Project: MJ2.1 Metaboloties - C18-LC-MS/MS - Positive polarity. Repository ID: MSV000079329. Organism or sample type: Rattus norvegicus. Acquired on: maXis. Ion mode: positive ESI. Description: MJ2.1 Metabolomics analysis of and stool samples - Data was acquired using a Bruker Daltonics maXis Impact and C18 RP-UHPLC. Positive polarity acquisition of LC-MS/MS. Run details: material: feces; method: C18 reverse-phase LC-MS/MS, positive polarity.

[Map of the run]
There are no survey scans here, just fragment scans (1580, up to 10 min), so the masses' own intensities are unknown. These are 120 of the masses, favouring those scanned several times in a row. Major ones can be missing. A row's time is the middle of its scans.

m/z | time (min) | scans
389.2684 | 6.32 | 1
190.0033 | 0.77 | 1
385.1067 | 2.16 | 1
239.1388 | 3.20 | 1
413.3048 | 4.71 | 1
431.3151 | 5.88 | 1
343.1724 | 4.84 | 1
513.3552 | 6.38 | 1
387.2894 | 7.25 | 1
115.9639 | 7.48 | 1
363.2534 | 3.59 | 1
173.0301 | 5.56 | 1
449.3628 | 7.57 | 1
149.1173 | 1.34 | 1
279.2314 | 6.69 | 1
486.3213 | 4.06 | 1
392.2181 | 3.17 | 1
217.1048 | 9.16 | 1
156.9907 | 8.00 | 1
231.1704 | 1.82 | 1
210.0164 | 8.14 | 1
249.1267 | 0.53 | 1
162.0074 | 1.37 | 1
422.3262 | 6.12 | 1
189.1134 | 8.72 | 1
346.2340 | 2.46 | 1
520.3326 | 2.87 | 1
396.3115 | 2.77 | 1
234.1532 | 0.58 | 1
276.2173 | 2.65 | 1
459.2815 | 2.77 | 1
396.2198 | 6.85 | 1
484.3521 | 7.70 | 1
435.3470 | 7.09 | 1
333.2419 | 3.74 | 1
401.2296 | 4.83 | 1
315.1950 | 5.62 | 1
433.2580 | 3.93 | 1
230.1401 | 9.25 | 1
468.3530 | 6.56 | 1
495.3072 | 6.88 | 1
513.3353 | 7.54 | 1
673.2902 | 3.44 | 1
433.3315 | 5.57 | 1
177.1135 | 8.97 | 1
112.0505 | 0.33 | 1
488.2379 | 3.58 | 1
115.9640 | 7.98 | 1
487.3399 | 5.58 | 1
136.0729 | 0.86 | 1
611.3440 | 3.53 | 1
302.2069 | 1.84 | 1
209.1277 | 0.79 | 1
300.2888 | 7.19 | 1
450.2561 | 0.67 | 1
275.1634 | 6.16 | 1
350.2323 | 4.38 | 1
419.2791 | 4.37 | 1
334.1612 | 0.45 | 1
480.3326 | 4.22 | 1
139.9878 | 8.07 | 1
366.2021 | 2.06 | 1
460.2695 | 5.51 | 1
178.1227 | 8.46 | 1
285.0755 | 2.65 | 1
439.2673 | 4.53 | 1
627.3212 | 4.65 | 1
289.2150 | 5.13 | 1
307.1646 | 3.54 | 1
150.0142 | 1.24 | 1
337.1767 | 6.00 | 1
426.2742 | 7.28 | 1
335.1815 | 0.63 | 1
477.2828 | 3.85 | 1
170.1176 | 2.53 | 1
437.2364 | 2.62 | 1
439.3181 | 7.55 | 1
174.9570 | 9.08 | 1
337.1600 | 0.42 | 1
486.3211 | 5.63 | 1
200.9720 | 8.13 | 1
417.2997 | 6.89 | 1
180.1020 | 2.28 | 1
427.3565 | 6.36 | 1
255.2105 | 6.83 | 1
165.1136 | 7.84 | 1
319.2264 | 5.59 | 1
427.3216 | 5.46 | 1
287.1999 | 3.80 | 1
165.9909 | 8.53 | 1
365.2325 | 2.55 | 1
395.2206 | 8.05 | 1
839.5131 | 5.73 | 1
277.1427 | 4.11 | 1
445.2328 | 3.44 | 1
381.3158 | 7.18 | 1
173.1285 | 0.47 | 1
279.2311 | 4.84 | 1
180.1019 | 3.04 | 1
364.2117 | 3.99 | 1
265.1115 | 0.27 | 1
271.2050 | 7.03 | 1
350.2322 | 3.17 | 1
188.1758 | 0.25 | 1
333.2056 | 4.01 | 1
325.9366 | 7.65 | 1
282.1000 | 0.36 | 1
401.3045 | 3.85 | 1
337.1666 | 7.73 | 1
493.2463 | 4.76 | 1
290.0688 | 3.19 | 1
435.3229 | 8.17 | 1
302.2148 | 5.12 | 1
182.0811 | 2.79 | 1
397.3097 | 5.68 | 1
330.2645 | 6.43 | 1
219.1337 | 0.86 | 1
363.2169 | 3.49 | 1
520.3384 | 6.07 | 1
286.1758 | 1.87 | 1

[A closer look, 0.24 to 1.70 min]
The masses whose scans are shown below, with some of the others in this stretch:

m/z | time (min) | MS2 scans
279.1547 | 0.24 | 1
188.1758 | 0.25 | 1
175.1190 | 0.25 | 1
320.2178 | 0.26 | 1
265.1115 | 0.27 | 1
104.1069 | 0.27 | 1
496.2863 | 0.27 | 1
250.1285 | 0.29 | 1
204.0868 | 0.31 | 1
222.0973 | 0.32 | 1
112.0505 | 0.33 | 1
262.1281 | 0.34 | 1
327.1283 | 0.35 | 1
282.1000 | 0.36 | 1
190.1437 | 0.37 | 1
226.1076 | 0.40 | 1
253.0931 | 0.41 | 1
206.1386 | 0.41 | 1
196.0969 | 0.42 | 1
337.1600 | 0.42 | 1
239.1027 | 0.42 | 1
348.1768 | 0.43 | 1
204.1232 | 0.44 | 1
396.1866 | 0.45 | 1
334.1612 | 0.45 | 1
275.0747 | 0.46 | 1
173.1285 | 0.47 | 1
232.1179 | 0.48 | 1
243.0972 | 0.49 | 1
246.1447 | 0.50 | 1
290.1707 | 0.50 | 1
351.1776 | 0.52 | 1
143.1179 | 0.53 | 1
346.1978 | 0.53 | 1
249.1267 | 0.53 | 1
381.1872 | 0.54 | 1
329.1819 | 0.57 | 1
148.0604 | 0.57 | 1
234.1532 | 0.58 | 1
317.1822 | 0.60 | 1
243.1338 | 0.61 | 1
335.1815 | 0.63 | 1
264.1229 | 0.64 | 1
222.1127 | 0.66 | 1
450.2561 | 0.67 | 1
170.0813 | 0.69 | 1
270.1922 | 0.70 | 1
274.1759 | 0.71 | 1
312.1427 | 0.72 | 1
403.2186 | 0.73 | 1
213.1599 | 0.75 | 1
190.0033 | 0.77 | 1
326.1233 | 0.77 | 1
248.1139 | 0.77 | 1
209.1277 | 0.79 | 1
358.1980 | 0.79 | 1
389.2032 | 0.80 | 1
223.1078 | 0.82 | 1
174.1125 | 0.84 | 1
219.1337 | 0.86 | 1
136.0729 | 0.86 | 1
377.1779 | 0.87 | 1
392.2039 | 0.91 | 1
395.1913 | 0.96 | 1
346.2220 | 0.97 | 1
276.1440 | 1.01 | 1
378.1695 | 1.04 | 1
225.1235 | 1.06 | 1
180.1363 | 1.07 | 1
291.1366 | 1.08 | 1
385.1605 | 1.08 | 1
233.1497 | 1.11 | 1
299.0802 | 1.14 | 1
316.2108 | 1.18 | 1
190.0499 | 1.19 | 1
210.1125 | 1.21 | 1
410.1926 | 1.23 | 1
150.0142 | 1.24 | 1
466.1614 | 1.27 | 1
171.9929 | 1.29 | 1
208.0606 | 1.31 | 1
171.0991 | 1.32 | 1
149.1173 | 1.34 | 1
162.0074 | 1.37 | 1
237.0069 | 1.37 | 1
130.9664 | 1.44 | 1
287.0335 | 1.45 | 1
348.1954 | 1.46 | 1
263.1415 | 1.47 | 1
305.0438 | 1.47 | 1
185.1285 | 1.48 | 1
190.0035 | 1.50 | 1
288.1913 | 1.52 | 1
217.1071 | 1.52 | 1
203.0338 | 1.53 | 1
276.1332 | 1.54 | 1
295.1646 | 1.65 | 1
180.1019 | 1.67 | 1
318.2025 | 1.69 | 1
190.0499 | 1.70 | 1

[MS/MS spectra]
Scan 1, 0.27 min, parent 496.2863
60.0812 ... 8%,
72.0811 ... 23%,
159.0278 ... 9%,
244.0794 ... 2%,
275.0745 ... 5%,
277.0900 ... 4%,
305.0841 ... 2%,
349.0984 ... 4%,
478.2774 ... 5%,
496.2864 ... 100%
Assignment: Precursor loses H2O to 478.2774. Small ions: 72.0811 C4H10N+, 60.0812 C3H10N+. Formula: undetermined. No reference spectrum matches.

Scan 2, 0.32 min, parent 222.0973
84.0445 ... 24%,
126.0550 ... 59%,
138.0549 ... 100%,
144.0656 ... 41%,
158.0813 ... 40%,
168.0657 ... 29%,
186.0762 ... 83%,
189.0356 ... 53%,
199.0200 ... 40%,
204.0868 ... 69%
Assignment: Ion C8H16NO6+, likely [M+H]+ of C8H15NO6; structure open.
Peak assignments: m/z 84.0445 C4H6NO+ loss of C4H10O5; m/z 126.0550 C6H8NO2+; m/z 138.0549 C7H8NO2+; m/z 144.0656 C6H10NO3+ loss of C2H6O3; m/z 158.0813 C7H12NO3+ loss of CH2O2 + H2O; m/z 168.0657 C8H10NO3+ loss of 3 H2O; m/z 186.0762 C8H12NO4+ loss of 2 H2O; m/z 204.0868 C8H14NO5+ loss of H2O
Chance of each structure for C8H15NO6 [M+H]+: N-Acetyl-D-Mannosamine, CC(=O)NC(C=O)C(O)C(O)C(O)CO, p=0.11; N-acetylglucosamine, CC(=O)NC1C(O)OC(CO)C(O)C1O, p=0.10; CN(C=O)C1C(O)OC(CO)C(O)C1O, p=0.04; something else, p=0.75

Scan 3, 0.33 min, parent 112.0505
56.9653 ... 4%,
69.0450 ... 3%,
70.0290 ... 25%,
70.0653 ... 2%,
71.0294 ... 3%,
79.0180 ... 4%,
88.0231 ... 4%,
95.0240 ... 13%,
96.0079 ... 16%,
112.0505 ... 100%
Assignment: Ion C4H6N3O+, likely [M+H]+ of C4H5N3O; structure open. Class: Diazines.
Peak assignments: m/z 69.0450 C3H5N2+ loss of HNCO; m/z 70.0290 C3H4NO+ loss of CH2N2; m/z 95.0240 C4H3N2O+ loss of NH3; m/z 112.0505 C4H6N3O+ precursor
Chance of each structure for C4H5N3O [M+H]+: Cytosine, N=c1ccnc(O)[nH]1, p=0.37; Isocytosine, Nc1nc(=O)cc[nH]1, p=0.17; 1,3-dihydro-1,3,5-triazepin-2-one, O=C1NC=CN=CN1, p=0.06; something else, p=0.40

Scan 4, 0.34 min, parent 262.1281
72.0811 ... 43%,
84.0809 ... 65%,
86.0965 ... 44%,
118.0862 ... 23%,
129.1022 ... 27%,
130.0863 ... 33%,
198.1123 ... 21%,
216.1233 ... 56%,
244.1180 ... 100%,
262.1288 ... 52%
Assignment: The ion is C11H20NO6+.
Peak assignments: m/z 72.0811 C4H10N+ loss of C7H10O6; m/z 84.0809 C5H10N+ loss of C6H10O6; m/z 86.0965 C5H12N+ loss of C6H8O6; m/z 118.0862 C5H12NO2+ loss of C6H8O4; m/z 130.0863 C6H12NO2+ loss of C5H8O4; m/z 198.1123 C10H16NO3+ loss of CH2O2 + H2O; m/z 216.1233 C10H18NO4+ loss of CH2O2; m/z 244.1180 C11H18NO5+ loss of H2O; m/z 262.1288 C11H20NO6+ precursor

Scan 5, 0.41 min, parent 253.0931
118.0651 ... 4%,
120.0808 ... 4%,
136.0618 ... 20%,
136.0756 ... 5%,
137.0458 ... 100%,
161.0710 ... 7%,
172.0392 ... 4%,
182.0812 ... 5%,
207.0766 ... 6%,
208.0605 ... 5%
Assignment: Ion C10H13N4O4+, likely [M+H]+ of C10H12N4O4; structure open.
Peak assignments: m/z 118.0651 C8H8N+ loss of C2H5N3O4; m/z 136.0756 C8H10NO+ loss of C2H3N3O3; m/z 137.0458 C5H5N4O+ loss of C5H8O3; m/z 161.0710 C9H9N2O+ loss of CH4N2O3; m/z 182.0812 C9H12NO3+ loss of CHN3O
Chance of each structure for C10H12N4O4 [M+H]+: Deoxyinosine, O=c1[nH]cnc2c1ncn2C1CC(O)C(CO)O1, p=0.17; O=c1[nH]cnc2c1ncn2C1COC(CO)C1O, p=0.03; something else, p=0.80

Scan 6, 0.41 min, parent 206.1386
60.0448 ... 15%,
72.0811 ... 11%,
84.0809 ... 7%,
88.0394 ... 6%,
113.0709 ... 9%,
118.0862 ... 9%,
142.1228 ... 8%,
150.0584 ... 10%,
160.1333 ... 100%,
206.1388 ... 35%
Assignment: Ion C9H20NO4+, likely [M+H]+ of C9H19NO4; structure open.
Peak assignments: m/z 60.0448 C2H6NO+ loss of C7H14O3; m/z 72.0811 C4H10N+ loss of C5H10O4; m/z 84.0809 C5H10N+ loss of C4H10O4; m/z 88.0394 C3H6NO2+ loss of C6H14O2; m/z 118.0862 C5H12NO2+ loss of C4H8O2; m/z 142.1228 C8H16NO+ loss of CH2O2 + H2O; m/z 160.1333 C8H18NO2+ loss of CH2O2; m/z 206.1388 C9H20NO4+ precursor
Chance of each structure for C9H19NO4 [M+H]+: CCC(C)C(NC(C)C(O)O)C(=O)O, p=0.25; something else, p=0.75

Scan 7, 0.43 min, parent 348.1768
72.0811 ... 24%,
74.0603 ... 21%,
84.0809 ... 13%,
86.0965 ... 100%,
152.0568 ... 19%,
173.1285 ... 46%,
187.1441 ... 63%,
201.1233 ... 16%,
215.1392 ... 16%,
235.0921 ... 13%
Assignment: Ion C14H26N3O7+, likely [M+H]+ of C14H25N3O7; structure open.
Peak assignments: m/z 72.0811 C4H10N+; m/z 74.0603 C3H8NO+; m/z 84.0809 C5H10N+; m/z 86.0965 C5H12N+; m/z 173.1285 C8H17N2O2+ loss of C6H9NO5; m/z 187.1441 C9H19N2O2+ loss of C5H7NO5; m/z 201.1233 C9H17N2O3+ loss of C5H9NO4; m/z 215.1392 C10H19N2O3+ loss of C4H7NO4; m/z 235.0921 C8H15N2O6+ loss of C6H11NO
Chance of each structure for C14H25N3O7 [M+H]+: Leu-Ser-Glu, CC(C)CC(N)C(=O)NC(CO)C(=O)NC(CCC(=O)O)C(=O)O, p=0.14; something else, p=0.86

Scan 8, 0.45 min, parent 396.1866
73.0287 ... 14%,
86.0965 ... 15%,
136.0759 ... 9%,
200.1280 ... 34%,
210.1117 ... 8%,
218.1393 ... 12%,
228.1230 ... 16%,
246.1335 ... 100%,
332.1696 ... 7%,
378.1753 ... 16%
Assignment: Ion formula probably C16H30NO10+.
Peak assignments: m/z 73.0287 C3H5O2+; m/z 86.0965 C5H12N+; m/z 136.0759 C8H10NO+; m/z 200.1280 C10H18NO3+ loss of C6H12O7; m/z 210.1117 C11H16NO3+; m/z 218.1393 C10H20NO4+ loss of C6H10O6; m/z 228.1230 C11H18NO4+ loss of C5H12O6; m/z 246.1335 C11H20NO5+ loss of C5H10O5; m/z 332.1696 C15H26NO7+ loss of CH2O2 + H2O; m/z 378.1753 C16H28NO9+ loss of H2O

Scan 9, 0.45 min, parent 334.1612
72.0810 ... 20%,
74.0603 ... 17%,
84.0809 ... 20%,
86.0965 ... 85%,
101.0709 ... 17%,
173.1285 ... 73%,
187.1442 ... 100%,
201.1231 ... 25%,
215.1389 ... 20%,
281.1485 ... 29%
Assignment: Ion C13H24N3O7+, likely [M+H]+ of C13H23N3O7; structure open.
Peak assignments: m/z 72.0810 C4H10N+; m/z 74.0603 C3H8NO+; m/z 84.0809 C5H10N+; m/z 86.0965 C5H12N+; m/z 101.0709 C4H9N2O+; m/z 173.1285 C8H17N2O2+ loss of C5H7NO5; m/z 187.1442 C9H19N2O2+ loss of C4H5NO5; m/z 201.1231 C9H17N2O3+ loss of C4H7NO4; m/z 215.1389 C10H19N2O3+ loss of C3H5NO4

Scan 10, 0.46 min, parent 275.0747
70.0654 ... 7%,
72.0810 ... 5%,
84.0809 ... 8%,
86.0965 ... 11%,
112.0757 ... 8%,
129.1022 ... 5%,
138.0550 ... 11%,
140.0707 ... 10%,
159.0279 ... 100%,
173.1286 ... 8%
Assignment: Elutes with scan 5, and the two masses fit one molecule, C10H12N4O4, as [M+H]+ there and [M+Na]+ here. [M+Na]+ of C10H12N4O4; a weak lead is Deoxyinosine, O=c1[nH]cnc2c1ncn2C1CC(O)C(CO)O1 or something close to it.
Peak assignments: m/z 70.0654 C4H8N+; m/z 72.0810 C4H10N+; m/z 84.0809 C5H10N+ loss of C5H2N3NaO4; m/z 112.0757 C6H10NO+ loss of C4H2N3NaO3; m/z 138.0550 C7H8NO2+ loss of C3H4N3NaO2; m/z 140.0707 C7H10NO2+ loss of C3H2N3NaO2; m/z 159.0279 C5H4N4NaO+ loss of C5H8O3
Chance of each structure for C10H12N4O4 [M+Na]+: Deoxyinosine, O=c1[nH]cnc2c1ncn2C1CC(O)C(CO)O1, p=0.47; something else, p=0.53

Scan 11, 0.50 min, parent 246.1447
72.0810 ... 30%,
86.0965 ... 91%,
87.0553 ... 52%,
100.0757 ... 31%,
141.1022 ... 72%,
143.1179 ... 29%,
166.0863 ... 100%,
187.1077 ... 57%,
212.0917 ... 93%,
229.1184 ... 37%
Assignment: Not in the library, but it fragments like aspartylleucine (CC(C)CC(NC(=O)C(N)CC(=O)O)C(=O)O) offset by -0.9840 = +HN -O. Formula C10H19N3O4, [M+H]+. The formula is firmer than the structure.
Peak assignments: m/z 72.0810 C4H10N+ loss of C6H10N2O4; m/z 86.0965 C5H12N+ loss of C5H8N2O4; m/z 87.0553 C3H7N2O+ loss of C7H13NO3; m/z 141.1022 C7H13N2O+ loss of C3H7NO3; m/z 143.1179 C7H15N2O+ loss of C3H5NO3; m/z 166.0863 C9H12NO2+; m/z 187.1077 C8H15N2O3+ loss of C2H5NO; m/z 229.1184 C10H17N2O4+ loss of NH3

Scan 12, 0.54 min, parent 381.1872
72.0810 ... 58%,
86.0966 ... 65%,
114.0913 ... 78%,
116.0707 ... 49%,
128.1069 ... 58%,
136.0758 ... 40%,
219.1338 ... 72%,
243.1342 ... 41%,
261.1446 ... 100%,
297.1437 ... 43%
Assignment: Ion C15H29N2O9+, likely [M+H]+ of C15H28N2O9; structure open.
Peak assignments: m/z 72.0810 C4H10N+; m/z 86.0966 C5H12N+; m/z 114.0913 C6H12NO+; m/z 116.0707 C5H10NO2+; m/z 128.1069 C7H14NO+; m/z 136.0758 C8H10NO+; m/z 219.1338 C9H19N2O4+ loss of C6H10O5; m/z 243.1342 C11H19N2O4+ loss of C4H10O5; m/z 261.1446 C11H21N2O5+ loss of C4H8O4; m/z 297.1437 C14H21N2O5+

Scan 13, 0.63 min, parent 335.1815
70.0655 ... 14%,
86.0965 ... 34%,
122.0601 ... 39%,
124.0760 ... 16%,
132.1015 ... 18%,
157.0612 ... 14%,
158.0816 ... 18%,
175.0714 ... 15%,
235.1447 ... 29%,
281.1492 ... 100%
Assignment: Ion C14H27N2O7+, likely [M+H]+ of C14H26N2O7; structure open.
Peak assignments: m/z 70.0655 C4H8N+; m/z 86.0965 C5H12N+; m/z 122.0601 C7H8NO+; m/z 124.0760 C7H10NO+; m/z 132.1015 C6H14NO2+; m/z 157.0612 C6H9N2O3+ loss of C8H18O4; m/z 158.0816 C7H12NO3+ loss of C7H15NO4; m/z 175.0714 C6H11N2O4+ loss of C8H16O3; m/z 235.1447 C13H19N2O2+; m/z 281.1492 C14H21N2O4+ loss of 3 H2O

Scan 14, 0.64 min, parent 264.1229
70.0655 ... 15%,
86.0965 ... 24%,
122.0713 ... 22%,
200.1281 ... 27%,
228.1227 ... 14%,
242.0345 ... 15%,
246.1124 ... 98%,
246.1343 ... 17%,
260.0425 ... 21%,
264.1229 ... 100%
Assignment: Ion C14H18NO4+, likely [M+H]+ of C14H17NO4; structure open.
Peak assignments: m/z 70.0655 C4H8N+ loss of C10H10O4; m/z 86.0965 C5H12N+ loss of C9H6O4; m/z 246.1124 C14H16NO3+ loss of H2O; m/z 264.1229 C14H18NO4+ precursor

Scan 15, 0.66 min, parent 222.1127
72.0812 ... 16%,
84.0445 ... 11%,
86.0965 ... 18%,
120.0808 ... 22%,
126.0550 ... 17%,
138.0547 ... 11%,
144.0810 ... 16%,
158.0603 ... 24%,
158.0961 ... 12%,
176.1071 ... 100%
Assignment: Ion C12H16NO3+, likely [M+H]+ of C12H15NO3; structure open.
Peak assignments: m/z 72.0812 C4H10N+ loss of C8H6O3; m/z 84.0445 C4H6NO+ loss of C8H10O2; m/z 86.0965 C5H12N+ loss of C7H4O3; m/z 120.0808 C8H10N+ loss of C4H6O3; m/z 126.0550 C6H8NO2+ loss of C6H8O; m/z 138.0547 C7H8NO2+ loss of C5H8O; m/z 144.0810 C10H10N+ loss of C2H6O3; m/z 158.0603 C10H8NO+; m/z 158.0961 C11H12N+ loss of CH2O2 + H2O; m/z 176.1071 C11H14NO+ loss of CH2O2
Chance of each structure for C12H15NO3 [M+H]+: 3-phenyl-2-(propanoylamino)propanoic acid, CCC(=O)NC(Cc1ccccc1)C(=O)O, p=0.09; 2-(2-oxopropylamino)-3-phenylpropanoic acid, CC(=O)CNC(Cc1ccccc1)C(=O)O, p=0.06; something else, p=0.85

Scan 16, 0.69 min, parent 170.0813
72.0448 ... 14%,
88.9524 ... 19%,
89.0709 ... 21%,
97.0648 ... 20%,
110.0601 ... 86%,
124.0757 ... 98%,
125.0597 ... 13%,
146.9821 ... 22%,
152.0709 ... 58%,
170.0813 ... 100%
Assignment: Ion C8H12NO3+, likely [M+H]+ of C8H11NO3; structure open.
Peak assignments: m/z 72.0448 C3H6NO+ loss of C5H6O2; m/z 97.0648 C6H9O+ loss of C2H3NO2; m/z 110.0601 C6H8NO+ loss of C2H4O2; m/z 124.0757 C7H10NO+ loss of CH2O2; m/z 125.0597 C7H9O2+ loss of CH3NO; m/z 152.0709 C8H10NO2+ loss of H2O; m/z 170.0813 C8H12NO3+ precursor

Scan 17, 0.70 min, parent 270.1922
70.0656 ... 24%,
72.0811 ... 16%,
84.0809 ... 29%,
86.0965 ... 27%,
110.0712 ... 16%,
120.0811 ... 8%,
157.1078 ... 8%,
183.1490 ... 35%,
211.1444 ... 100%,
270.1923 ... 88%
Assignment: Ion C12H24N5O2+, likely [M+H]+ of C12H23N5O2; structure open. Class: Carboxylic acids and derivatives.
Peak assignments: m/z 70.0656 C4H8N+; m/z 72.0811 C4H10N+ loss of C8H14N4O2; m/z 84.0809 C5H10N+ loss of C7H14N4O2; m/z 86.0965 C5H12N+ loss of C7H12N4O2; m/z 110.0712 C5H8N3+ loss of C7H16N2O2; m/z 120.0811 C8H10N+ loss of C4H14N4O2; m/z 157.1078 C6H13N4O+ loss of C6H11NO; m/z 183.1490 C10H19N2O+ loss of C2H5N3O; m/z 211.1444 C11H19N2O2+ loss of CH5N3; m/z 270.1923 C12H24N5O2+ precursor
Chance of each structure for C12H23N5O2 [M+H]+: cyclo(L-Leu-Arg), CC(C)CC1NC(=O)C(CCCNC(=N)N)NC1=O, p=0.19; CCC(C)C1NC(=O)C(CCCNC(=N)N)NC1=O (in silico), p=0.07; something else, p=0.74

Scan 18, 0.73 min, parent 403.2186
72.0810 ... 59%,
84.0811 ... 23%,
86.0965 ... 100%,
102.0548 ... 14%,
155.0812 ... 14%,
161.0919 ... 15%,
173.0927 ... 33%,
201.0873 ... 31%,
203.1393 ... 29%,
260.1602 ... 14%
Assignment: Ion C17H31N4O7+, likely [M+H]+ of C17H30N4O7; structure open.
Peak assignments: m/z 72.0810 C4H10N+; m/z 84.0811 C5H10N+; m/z 86.0965 C5H12N+; m/z 102.0548 C4H8NO2+; m/z 155.0812 C7H11N2O2+; m/z 161.0919 C6H13N2O3+; m/z 173.0927 C7H13N2O3+; m/z 201.0873 C8H13N2O4+; m/z 203.1393 C9H19N2O3+; m/z 260.1602 C11H22N3O4+ loss of C6H9NO3

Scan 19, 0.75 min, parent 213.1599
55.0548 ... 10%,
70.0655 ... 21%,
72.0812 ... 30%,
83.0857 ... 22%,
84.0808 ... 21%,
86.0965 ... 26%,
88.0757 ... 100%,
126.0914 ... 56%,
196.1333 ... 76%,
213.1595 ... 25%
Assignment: The ion is C11H21N2O2+.
Peak assignments: m/z 55.0548 C4H7+ loss of C7H14N2O2; m/z 70.0655 C4H8N+ loss of C7H13NO2; m/z 72.0812 C4H10N+ loss of C7H11NO2; m/z 83.0857 C6H11+ loss of C5H10N2O2; m/z 84.0808 C5H10N+ loss of C6H11NO2; m/z 86.0965 C5H12N+ loss of C6H9NO2; m/z 88.0757 C4H10NO+ loss of C7H11NO; m/z 126.0914 C7H12NO+ loss of C4H9NO; m/z 196.1333 C11H18NO2+ loss of NH3; m/z 213.1595 C11H21N2O2+ precursor

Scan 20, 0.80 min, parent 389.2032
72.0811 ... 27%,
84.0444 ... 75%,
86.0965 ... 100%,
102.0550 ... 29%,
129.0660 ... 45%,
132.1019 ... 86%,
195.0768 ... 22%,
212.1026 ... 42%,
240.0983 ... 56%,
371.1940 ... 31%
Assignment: Ion C16H29N4O7+, likely [M+H]+ of C16H28N4O7; structure open.
Peak assignments: m/z 72.0811 C4H10N+; m/z 84.0444 C4H6NO+; m/z 86.0965 C5H12N+; m/z 102.0550 C4H8NO2+; m/z 129.0660 C5H9N2O2+; m/z 132.1019 C6H14NO2+; m/z 195.0768 C9H11N2O3+ loss of C7H18N2O4; m/z 212.1026 C9H14N3O3+ loss of C7H15NO4; m/z 240.0983 C10H14N3O4+ loss of C6H15NO3; m/z 371.1940 C16H27N4O6+ loss of H2O
Chance of each structure for C16H28N4O7 [M+H]+: Gln-Glu-Leu, CC(C)CC(NC(=O)C(CCC(=O)O)NC(=O)C(N)CCC(N)=O)C(=O)O, p=0.34; Gln-Glu-Ile, CCC(C)C(NC(=O)C(CCC(=O)O)NC(=O)C(N)CCC(N)=O)C(=O)O, p=0.09; Glu-Gln-Leu, CC(C)CC(NC(=O)C(CCC(N)=O)NC(=O)C(N)CCC(=O)O)C(=O)O, p=0.08; something else, p=0.49

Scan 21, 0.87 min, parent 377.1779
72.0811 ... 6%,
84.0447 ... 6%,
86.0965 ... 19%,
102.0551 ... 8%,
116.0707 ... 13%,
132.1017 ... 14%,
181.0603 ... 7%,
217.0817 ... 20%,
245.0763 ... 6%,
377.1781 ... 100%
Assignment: Small ions: 116.0707 C5H10NO2+, 102.0551 C4H8NO2+, 86.0965 C5H12N+, 84.0447 C4H6NO+, 72.0811 C4H10N+. Often a marker: 86.0965 (leucine or isoleucine immonium), 84.0447 (glutamate or glutamine fragment); isomers are possible. Formula: undetermined. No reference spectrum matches.

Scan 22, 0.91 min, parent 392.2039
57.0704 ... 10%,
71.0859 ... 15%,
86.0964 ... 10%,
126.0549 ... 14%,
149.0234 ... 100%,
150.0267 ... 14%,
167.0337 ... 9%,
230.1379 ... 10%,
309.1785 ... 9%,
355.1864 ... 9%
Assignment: Small ions: 86.0964 C5H12N+, 71.0859 C5H11+, 57.0704 C4H9+. Formula: undetermined. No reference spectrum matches.

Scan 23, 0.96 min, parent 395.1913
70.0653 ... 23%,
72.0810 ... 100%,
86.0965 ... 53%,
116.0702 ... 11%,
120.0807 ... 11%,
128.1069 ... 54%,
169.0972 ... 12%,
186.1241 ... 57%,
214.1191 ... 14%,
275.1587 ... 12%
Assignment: Ion C18H27N4O6+, likely [M+H]+ of C18H26N4O6; structure open.
Peak assignments: m/z 70.0653 C4H8N+; m/z 72.0810 C4H10N+; m/z 86.0965 C5H12N+; m/z 116.0702 C5H10NO2+; m/z 120.0807 C8H10N+; m/z 128.1069 C7H14NO+; m/z 169.0972 C8H13N2O2+; m/z 186.1241 C8H16N3O2+; m/z 214.1191 C9H16N3O3+ loss of C9H11NO3; m/z 275.1587 C12H23N2O5+ loss of C6H4N2O
Chance of each structure for C18H26N4O6 [M+H]+: Asn-Val-Tyr, CC(C)C(NC(=O)C(N)CC(N)=O)C(=O)NC(Cc1ccc(O)cc1)C(=O)O, p=0.53; Val-Asn-Tyr, CC(C)C(N)C(=O)NC(CC(N)=O)C(=O)NC(Cc1ccc(O)cc1)C(=O)O, p=0.04; something else, p=0.43

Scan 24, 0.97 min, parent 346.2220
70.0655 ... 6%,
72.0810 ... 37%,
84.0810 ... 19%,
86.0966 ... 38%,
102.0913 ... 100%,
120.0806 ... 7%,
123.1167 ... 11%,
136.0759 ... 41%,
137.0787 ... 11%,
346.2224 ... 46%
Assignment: Ion formula probably C17H32NO6+. This spectrum alone may not be enough to confirm it.
Peak assignments: m/z 70.0655 C4H8N+; m/z 72.0810 C4H10N+; m/z 84.0810 C5H10N+; m/z 86.0966 C5H12N+; m/z 102.0913 C5H12NO+; m/z 120.0806 C8H10N+; m/z 123.1167 C9H15+; m/z 136.0759 C8H10NO+; m/z 346.2224 C17H32NO6+ precursor
Chance of each structure for C17H31NO6 [M+H]+: CC1(C)CC(O)CC(C)(C)N1CCOC(=O)CCC(=O)OCCO (in silico), p=0.12; COC(=O)CC(OCCN1C(C)(C)CC(O)CC1(C)C)C(=O)OC, p=0.04; something else, p=0.84

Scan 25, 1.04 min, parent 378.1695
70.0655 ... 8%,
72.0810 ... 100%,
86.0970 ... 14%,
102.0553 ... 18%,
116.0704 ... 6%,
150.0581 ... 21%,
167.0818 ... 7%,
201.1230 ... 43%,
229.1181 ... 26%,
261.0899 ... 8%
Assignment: Ion C15H28N3O6S+, likely [M+H]+ of C15H27N3O6S; structure open. Class: Polypeptides.
Peak assignments: m/z 70.0655 C4H8N+; m/z 72.0810 C4H10N+; m/z 86.0970 C5H12N+; m/z 102.0553 C4H8NO2+; m/z 116.0704 C5H10NO2+; m/z 150.0581 C5H12NO2S+; m/z 167.0818 C8H11N2O2+; m/z 201.1230 C9H17N2O3+ loss of C6H11NO3S; m/z 229.1181 C10H17N2O4+ loss of C5H11NO2S; m/z 261.0899 C10H17N2O4S+ loss of C5H11NO2
Chance of each structure for C15H27N3O6S [M+H]+: Val-Glu-Met, CSCCC(NC(=O)C(CCC(=O)O)NC(=O)C(N)C(C)C)C(=O)O, p=0.50; something else, p=0.50

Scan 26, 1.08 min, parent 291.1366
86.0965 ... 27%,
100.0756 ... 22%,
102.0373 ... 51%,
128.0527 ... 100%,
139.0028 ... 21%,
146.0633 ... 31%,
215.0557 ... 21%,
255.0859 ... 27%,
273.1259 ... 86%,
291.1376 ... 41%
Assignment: Ion formula probably C12H23N2O4S+.
Peak assignments: m/z 86.0965 C5H12N+; m/z 100.0756 C5H10NO+ loss of C7H13NO3S; m/z 102.0373 C4H8NS+ loss of C8H15NO4; m/z 128.0527 C6H10NS+ loss of C6H13NO4; m/z 146.0633 C6H12NOS+ loss of C6H11NO3; m/z 273.1259 C12H21N2O3S+ loss of H2O; m/z 291.1376 C12H23N2O4S+ precursor

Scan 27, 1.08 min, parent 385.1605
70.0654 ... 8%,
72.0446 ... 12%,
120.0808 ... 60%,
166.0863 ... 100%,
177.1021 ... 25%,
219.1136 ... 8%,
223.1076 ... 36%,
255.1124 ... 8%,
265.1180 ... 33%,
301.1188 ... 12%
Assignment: Ion C17H25N2O8+, likely [M+H]+ of C17H24N2O8; structure open.
Peak assignments: m/z 70.0654 C4H8N+; m/z 72.0446 C3H6NO+; m/z 120.0808 C8H10N+; m/z 166.0863 C9H12NO2+; m/z 177.1021 C10H13N2O+; m/z 219.1136 C12H15N2O2+ loss of C5H10O6; m/z 223.1076 C11H15N2O3+ loss of C6H10O5; m/z 255.1124 C15H15N2O2+; m/z 265.1180 C13H17N2O4+ loss of C4H8O4; m/z 301.1188 C16H17N2O4+
Chance of each structure for C17H24N2O8 [M+H]+: O=C(CNC1OC(CO)C(O)C(O)C1O)NC(Cc1ccccc1)C(=O)O (in silico), p=0.17; something else, p=0.83

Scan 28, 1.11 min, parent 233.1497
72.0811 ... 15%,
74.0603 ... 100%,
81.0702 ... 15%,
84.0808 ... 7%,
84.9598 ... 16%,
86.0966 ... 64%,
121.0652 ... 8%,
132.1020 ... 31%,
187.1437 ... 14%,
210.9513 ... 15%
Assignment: Ion C10H21N2O4+, likely [M+H]+ of C10H20N2O4; structure open.
Peak assignments: m/z 72.0811 C4H10N+ loss of C6H11NO4; m/z 74.0603 C3H8NO+ loss of C7H13NO3; m/z 81.0702 C6H9+ loss of C4H12N2O4; m/z 84.0808 C5H10N+ loss of C5H11NO4; m/z 86.0966 C5H12N+ loss of C5H9NO4; m/z 121.0652 C8H9O+; m/z 132.1020 C6H14NO2+ loss of C4H7NO2; m/z 187.1437 C9H19N2O2+ loss of CH2O2
Chance of each structure for C10H20N2O4 [M+H]+: Threonylleucine, CC(C)CC(NC(=O)C(N)C(C)O)C(=O)O, p=0.17; Thr-Ile, CCC(C)C(NC(=O)C(N)C(C)O)C(=O)O, p=0.08; something else, p=0.75

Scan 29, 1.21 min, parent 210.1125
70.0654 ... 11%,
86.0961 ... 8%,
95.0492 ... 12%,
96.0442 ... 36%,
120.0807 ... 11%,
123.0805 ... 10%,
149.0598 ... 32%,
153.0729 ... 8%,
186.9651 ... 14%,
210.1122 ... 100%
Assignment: The ion is C11H16NO3+.
Peak assignments: m/z 70.0654 C4H8N+ loss of C7H8O3; m/z 86.0961 C5H12N+ loss of C6H4O3; m/z 95.0492 C6H7O+ loss of C5H9NO2; m/z 96.0442 C5H6NO+ loss of C6H10O2; m/z 120.0807 C8H10N+ loss of C3H6O3; m/z 123.0805 C8H11O+ loss of C3H5NO2; m/z 149.0598 C9H9O2+ loss of C2H7NO; m/z 210.1122 C11H16NO3+ precursor
Chance of each structure for C11H15NO3 [M+H]+: N,N-bis(2-hydroxyethyl)benzamide, O=C(c1ccccc1)N(CCO)CCO, p=0.26; something else, p=0.74

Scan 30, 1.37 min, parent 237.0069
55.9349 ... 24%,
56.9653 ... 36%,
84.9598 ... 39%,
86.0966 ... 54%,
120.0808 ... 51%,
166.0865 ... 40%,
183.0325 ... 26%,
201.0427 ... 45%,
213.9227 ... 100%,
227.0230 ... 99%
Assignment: Likely calcium adduct ion: CaC9H9O5+.

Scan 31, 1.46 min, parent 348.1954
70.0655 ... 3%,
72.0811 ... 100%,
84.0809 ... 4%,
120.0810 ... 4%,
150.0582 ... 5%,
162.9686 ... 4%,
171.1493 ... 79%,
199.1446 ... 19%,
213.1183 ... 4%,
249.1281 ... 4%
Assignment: [M+H]+ of C15H29N3O4S; a weak lead is Val-Val-Met, CSCCC(NC(=O)C(NC(=O)C(N)C(C)C)C(C)C)C(=O)O or something close to it.
Peak assignments: m/z 72.0811 C4H10N+; m/z 84.0809 C5H10N+; m/z 120.0810 C8H10N+; m/z 150.0582 C5H12NO2S+ loss of C10H18N2O2; m/z 171.1493 C9H19N2O+ loss of C6H11NO3S; m/z 199.1446 C10H19N2O2+ loss of C5H11NO2S; m/z 249.1281 C10H21N2O3S+ loss of C5H9NO

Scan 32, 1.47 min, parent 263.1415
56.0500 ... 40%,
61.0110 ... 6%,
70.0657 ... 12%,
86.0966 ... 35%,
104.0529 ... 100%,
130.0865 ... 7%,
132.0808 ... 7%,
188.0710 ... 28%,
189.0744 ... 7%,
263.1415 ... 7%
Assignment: Ion C11H23N2O3S+, likely [M+H]+ of C11H22N2O3S; structure open. This scan alone may not settle the call.
Peak assignments: m/z 56.0500 C3H6N+; m/z 61.0110 C2H5S+; m/z 70.0657 C4H8N+ loss of C7H15NO3S; m/z 86.0966 C5H12N+ loss of C6H11NO3S; m/z 104.0529 C4H10NS+ loss of C7H13NO3; m/z 130.0865 C6H12NO2+ loss of C5H11NOS; m/z 132.0808 C9H10N+; m/z 263.1415 C11H23N2O3S+ precursor

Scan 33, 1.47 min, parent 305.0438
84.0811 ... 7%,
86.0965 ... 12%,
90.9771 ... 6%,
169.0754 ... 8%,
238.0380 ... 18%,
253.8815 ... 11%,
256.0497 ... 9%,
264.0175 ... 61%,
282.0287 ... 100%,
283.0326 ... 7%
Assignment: Small ions: 86.0965 C5H12N+, 84.0811 C5H10N+. Formula: undetermined. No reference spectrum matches.

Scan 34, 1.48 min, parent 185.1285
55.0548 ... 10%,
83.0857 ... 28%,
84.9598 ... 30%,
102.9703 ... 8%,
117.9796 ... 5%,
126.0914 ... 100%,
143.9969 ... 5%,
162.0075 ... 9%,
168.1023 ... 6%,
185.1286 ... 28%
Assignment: Ion formula probably C9H17N2O2+. This spectrum alone may not be enough to confirm it.
Peak assignments: m/z 55.0548 C4H7+ loss of C5H10N2O2; m/z 83.0857 C6H11+ loss of C3H6N2O2; m/z 126.0914 C7H12NO+ loss of C2H5NO; m/z 168.1023 C9H14NO2+ loss of NH3; m/z 185.1286 C9H17N2O2+ precursor

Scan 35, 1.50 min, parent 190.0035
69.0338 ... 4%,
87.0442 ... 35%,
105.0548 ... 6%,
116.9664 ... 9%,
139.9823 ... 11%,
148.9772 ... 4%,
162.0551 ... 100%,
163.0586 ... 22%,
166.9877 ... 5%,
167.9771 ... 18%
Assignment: Likely inorganic or metal-containing ion. This scan alone may not settle the call.

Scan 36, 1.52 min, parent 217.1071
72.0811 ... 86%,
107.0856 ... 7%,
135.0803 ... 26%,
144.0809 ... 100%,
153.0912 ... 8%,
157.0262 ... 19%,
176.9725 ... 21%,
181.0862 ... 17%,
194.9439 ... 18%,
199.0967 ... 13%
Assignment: Ion formula probably C10H17O5+. Another ion of the same compound would help confirm this. Some main peaks are unassigned, so the spectrum may be mixed.

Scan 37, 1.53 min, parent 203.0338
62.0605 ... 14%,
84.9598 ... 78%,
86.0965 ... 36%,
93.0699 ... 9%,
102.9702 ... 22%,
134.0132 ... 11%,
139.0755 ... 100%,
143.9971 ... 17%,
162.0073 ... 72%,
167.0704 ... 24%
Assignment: Likely calcium adduct ion: CaC5H11N2O4+.

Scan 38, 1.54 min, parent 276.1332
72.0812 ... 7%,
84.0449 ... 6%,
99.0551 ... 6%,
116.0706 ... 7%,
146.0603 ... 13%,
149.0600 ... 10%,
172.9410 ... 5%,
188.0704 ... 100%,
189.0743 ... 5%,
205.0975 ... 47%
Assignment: [M+H]+ of C14H17N3O3; probably Alanyl-tryptophan, CC(N)C(=O)NC(Cc1c[nH]c2ccccc12)C(=O)O or a near isomer.
Peak assignments: m/z 72.0812 C4H10N+; m/z 84.0449 C4H6NO+ loss of C10H12N2O2; m/z 99.0551 C4H7N2O+ loss of C10H11NO2; m/z 116.0706 C5H10NO2+ loss of C9H8N2O; m/z 146.0603 C9H8NO+ loss of C5H10N2O2; m/z 149.0600 C9H9O2+ loss of C5H9N3O; m/z 188.0704 C11H10NO2+ loss of C3H8N2O; m/z 205.0975 C11H13N2O2+ loss of C3H5NO

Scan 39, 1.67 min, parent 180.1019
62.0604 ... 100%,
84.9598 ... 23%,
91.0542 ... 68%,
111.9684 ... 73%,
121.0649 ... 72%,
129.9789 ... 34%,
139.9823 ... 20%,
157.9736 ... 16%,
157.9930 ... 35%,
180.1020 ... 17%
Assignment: Ion C10H14NO2+, likely [M+H]+ of C10H13NO2; structure open.
Peak assignments: m/z 62.0604 C2H8NO+ loss of C8H6O; m/z 91.0542 C7H7+ loss of C3H7NO2; m/z 121.0649 C8H9O+ loss of C2H5NO; m/z 180.1020 C10H14NO2+ precursor
Chance of each structure for C10H13NO2 [M+H]+: N-(2-hydroxyethyl)-2-phenylacetamide, O=C(Cc1ccccc1)NCCO, p=0.39; something else, p=0.61

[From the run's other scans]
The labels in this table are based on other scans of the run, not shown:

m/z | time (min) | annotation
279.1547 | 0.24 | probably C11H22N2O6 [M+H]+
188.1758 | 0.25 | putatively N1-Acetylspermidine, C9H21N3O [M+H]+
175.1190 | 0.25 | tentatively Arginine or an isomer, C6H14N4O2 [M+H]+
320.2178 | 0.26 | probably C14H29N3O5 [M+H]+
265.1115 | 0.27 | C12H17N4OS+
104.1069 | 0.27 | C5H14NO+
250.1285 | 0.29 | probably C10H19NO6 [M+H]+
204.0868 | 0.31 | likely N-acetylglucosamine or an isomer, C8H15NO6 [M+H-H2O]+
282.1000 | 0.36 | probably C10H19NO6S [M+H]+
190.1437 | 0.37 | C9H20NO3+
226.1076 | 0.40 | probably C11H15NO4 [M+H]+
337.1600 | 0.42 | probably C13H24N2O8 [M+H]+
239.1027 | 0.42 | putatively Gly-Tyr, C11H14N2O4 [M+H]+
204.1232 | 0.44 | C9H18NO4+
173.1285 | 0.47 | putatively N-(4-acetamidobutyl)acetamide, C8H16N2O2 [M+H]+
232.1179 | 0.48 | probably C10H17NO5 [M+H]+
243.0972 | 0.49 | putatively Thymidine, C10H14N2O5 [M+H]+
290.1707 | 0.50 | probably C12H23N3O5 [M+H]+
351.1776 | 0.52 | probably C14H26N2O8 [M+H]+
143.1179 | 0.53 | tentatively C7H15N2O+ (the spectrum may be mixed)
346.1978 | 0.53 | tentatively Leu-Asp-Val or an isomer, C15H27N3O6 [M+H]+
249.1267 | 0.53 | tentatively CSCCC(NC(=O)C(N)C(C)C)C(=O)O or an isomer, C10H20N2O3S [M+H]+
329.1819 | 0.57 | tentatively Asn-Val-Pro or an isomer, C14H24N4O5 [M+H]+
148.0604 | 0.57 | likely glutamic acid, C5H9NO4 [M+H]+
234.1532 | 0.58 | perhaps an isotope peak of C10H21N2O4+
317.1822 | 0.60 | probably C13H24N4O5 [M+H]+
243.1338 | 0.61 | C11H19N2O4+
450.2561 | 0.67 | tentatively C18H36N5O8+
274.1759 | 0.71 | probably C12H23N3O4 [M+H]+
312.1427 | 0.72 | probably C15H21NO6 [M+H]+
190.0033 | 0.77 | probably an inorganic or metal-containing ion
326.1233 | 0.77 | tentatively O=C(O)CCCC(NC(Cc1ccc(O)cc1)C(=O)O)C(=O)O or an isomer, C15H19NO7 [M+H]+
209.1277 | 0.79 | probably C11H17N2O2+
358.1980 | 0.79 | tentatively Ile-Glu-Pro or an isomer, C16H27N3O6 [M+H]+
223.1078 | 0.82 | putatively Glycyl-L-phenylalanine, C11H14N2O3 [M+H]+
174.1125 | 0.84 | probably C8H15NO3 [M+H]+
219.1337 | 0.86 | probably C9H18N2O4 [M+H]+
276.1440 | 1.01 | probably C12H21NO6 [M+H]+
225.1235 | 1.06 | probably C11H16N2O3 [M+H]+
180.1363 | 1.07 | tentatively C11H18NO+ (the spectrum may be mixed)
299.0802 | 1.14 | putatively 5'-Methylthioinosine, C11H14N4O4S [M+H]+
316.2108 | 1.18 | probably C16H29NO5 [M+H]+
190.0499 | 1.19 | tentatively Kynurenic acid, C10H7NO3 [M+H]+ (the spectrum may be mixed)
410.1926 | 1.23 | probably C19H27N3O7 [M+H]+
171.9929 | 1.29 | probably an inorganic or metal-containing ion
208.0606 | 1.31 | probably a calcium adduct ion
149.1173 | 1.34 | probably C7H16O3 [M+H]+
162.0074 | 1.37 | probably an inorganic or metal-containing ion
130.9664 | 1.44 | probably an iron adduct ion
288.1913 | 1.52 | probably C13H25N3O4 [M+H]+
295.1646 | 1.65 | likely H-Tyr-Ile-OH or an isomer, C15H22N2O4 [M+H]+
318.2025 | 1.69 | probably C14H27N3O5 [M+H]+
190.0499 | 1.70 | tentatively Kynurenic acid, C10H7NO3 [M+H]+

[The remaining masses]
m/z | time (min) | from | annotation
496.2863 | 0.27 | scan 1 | unlabelled
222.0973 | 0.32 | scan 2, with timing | probably [M+H]+ of the molecule that gives 204.0868 (likely N-acetylglucosamine or an isomer)
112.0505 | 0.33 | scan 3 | probably C4H5N3O [M+H]+
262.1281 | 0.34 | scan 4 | C11H20NO6+
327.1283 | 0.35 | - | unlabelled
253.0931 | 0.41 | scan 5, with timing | probably [M+H]+ of the molecule that gives 275.0747 (tentatively Deoxyinosine or an isomer)
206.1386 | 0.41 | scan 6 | probably C9H19NO4 [M+H]+
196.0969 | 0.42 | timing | probably [M+H-2H2O]+ of the molecule that gives 232.1179 (C10H17NO5)
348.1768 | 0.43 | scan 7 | probably C14H25N3O7 [M+H]+
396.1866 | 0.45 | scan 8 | tentatively C16H30NO10+
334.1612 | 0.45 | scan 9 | probably C13H23N3O7 [M+H]+
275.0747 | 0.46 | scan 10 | tentatively Deoxyinosine or an isomer, C10H12N4O4 [M+Na]+
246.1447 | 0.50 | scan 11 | probably C10H19N3O4 [M+H]+
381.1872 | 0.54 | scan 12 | probably C15H28N2O9 [M+H]+
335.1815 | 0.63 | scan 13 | probably C14H26N2O7 [M+H]+
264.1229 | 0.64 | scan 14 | probably C14H17NO4 [M+H]+
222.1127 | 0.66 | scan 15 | probably C12H15NO3 [M+H]+
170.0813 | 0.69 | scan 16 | probably C8H11NO3 [M+H]+
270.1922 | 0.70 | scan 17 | probably C12H23N5O2 [M+H]+
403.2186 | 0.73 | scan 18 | probably C17H30N4O7 [M+H]+
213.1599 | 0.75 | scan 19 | C11H21N2O2+
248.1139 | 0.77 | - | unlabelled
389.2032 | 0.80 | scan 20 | probably C16H28N4O7 [M+H]+
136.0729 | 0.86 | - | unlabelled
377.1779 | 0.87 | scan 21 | unlabelled
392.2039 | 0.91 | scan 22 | unlabelled
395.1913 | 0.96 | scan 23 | probably C18H26N4O6 [M+H]+
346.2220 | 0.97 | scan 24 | tentatively C17H32NO6+
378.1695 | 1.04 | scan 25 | probably C15H27N3O6S [M+H]+
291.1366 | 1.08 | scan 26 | tentatively C12H23N2O4S+
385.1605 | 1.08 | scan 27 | probably C17H24N2O8 [M+H]+
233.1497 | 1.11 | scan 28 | probably C10H20N2O4 [M+H]+
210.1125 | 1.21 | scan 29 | C11H16NO3+
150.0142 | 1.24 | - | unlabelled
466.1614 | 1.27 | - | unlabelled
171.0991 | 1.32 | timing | probably [M+Na]+ of the molecule that gives 149.1173 (C7H16O3)
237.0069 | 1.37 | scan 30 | probably a calcium adduct ion
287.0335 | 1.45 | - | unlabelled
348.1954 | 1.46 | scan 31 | tentatively Val-Val-Met or an isomer, C15H29N3O4S [M+H]+
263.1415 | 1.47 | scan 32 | probably C11H22N2O3S [M+H]+
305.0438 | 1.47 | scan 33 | unlabelled
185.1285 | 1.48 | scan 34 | tentatively C9H17N2O2+
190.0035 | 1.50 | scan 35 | probably an inorganic or metal-containing ion
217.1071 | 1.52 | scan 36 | tentatively C10H17O5+ (the spectrum may be mixed)
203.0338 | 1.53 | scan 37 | probably a calcium adduct ion
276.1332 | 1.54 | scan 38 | likely Alanyl-tryptophan or an isomer, C14H17N3O3 [M+H]+
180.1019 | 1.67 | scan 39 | probably C10H13NO2 [M+H]+

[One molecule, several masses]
- At 0.31 min, 2 masses probably come from one molecule, likely N-acetylglucosamine or an isomer (C8H15NO6): 204.0868 [M+H-H2O]+ and 222.0973 [M+H]+.
- At 0.46 min, 2 masses probably come from one molecule, tentatively Deoxyinosine or an isomer (C10H12N4O4): 275.0747 [M+Na]+ and 253.0931 [M+H]+.
- At 0.48 min, 2 masses probably come from one molecule, C10H17NO5: 232.1179 [M+H]+ and 196.0969 [M+H-2H2O]+.
- At 1.34 min, 2 masses probably come from one molecule, C7H16O3: 149.1173 [M+H]+ and 171.0991 [M+Na]+.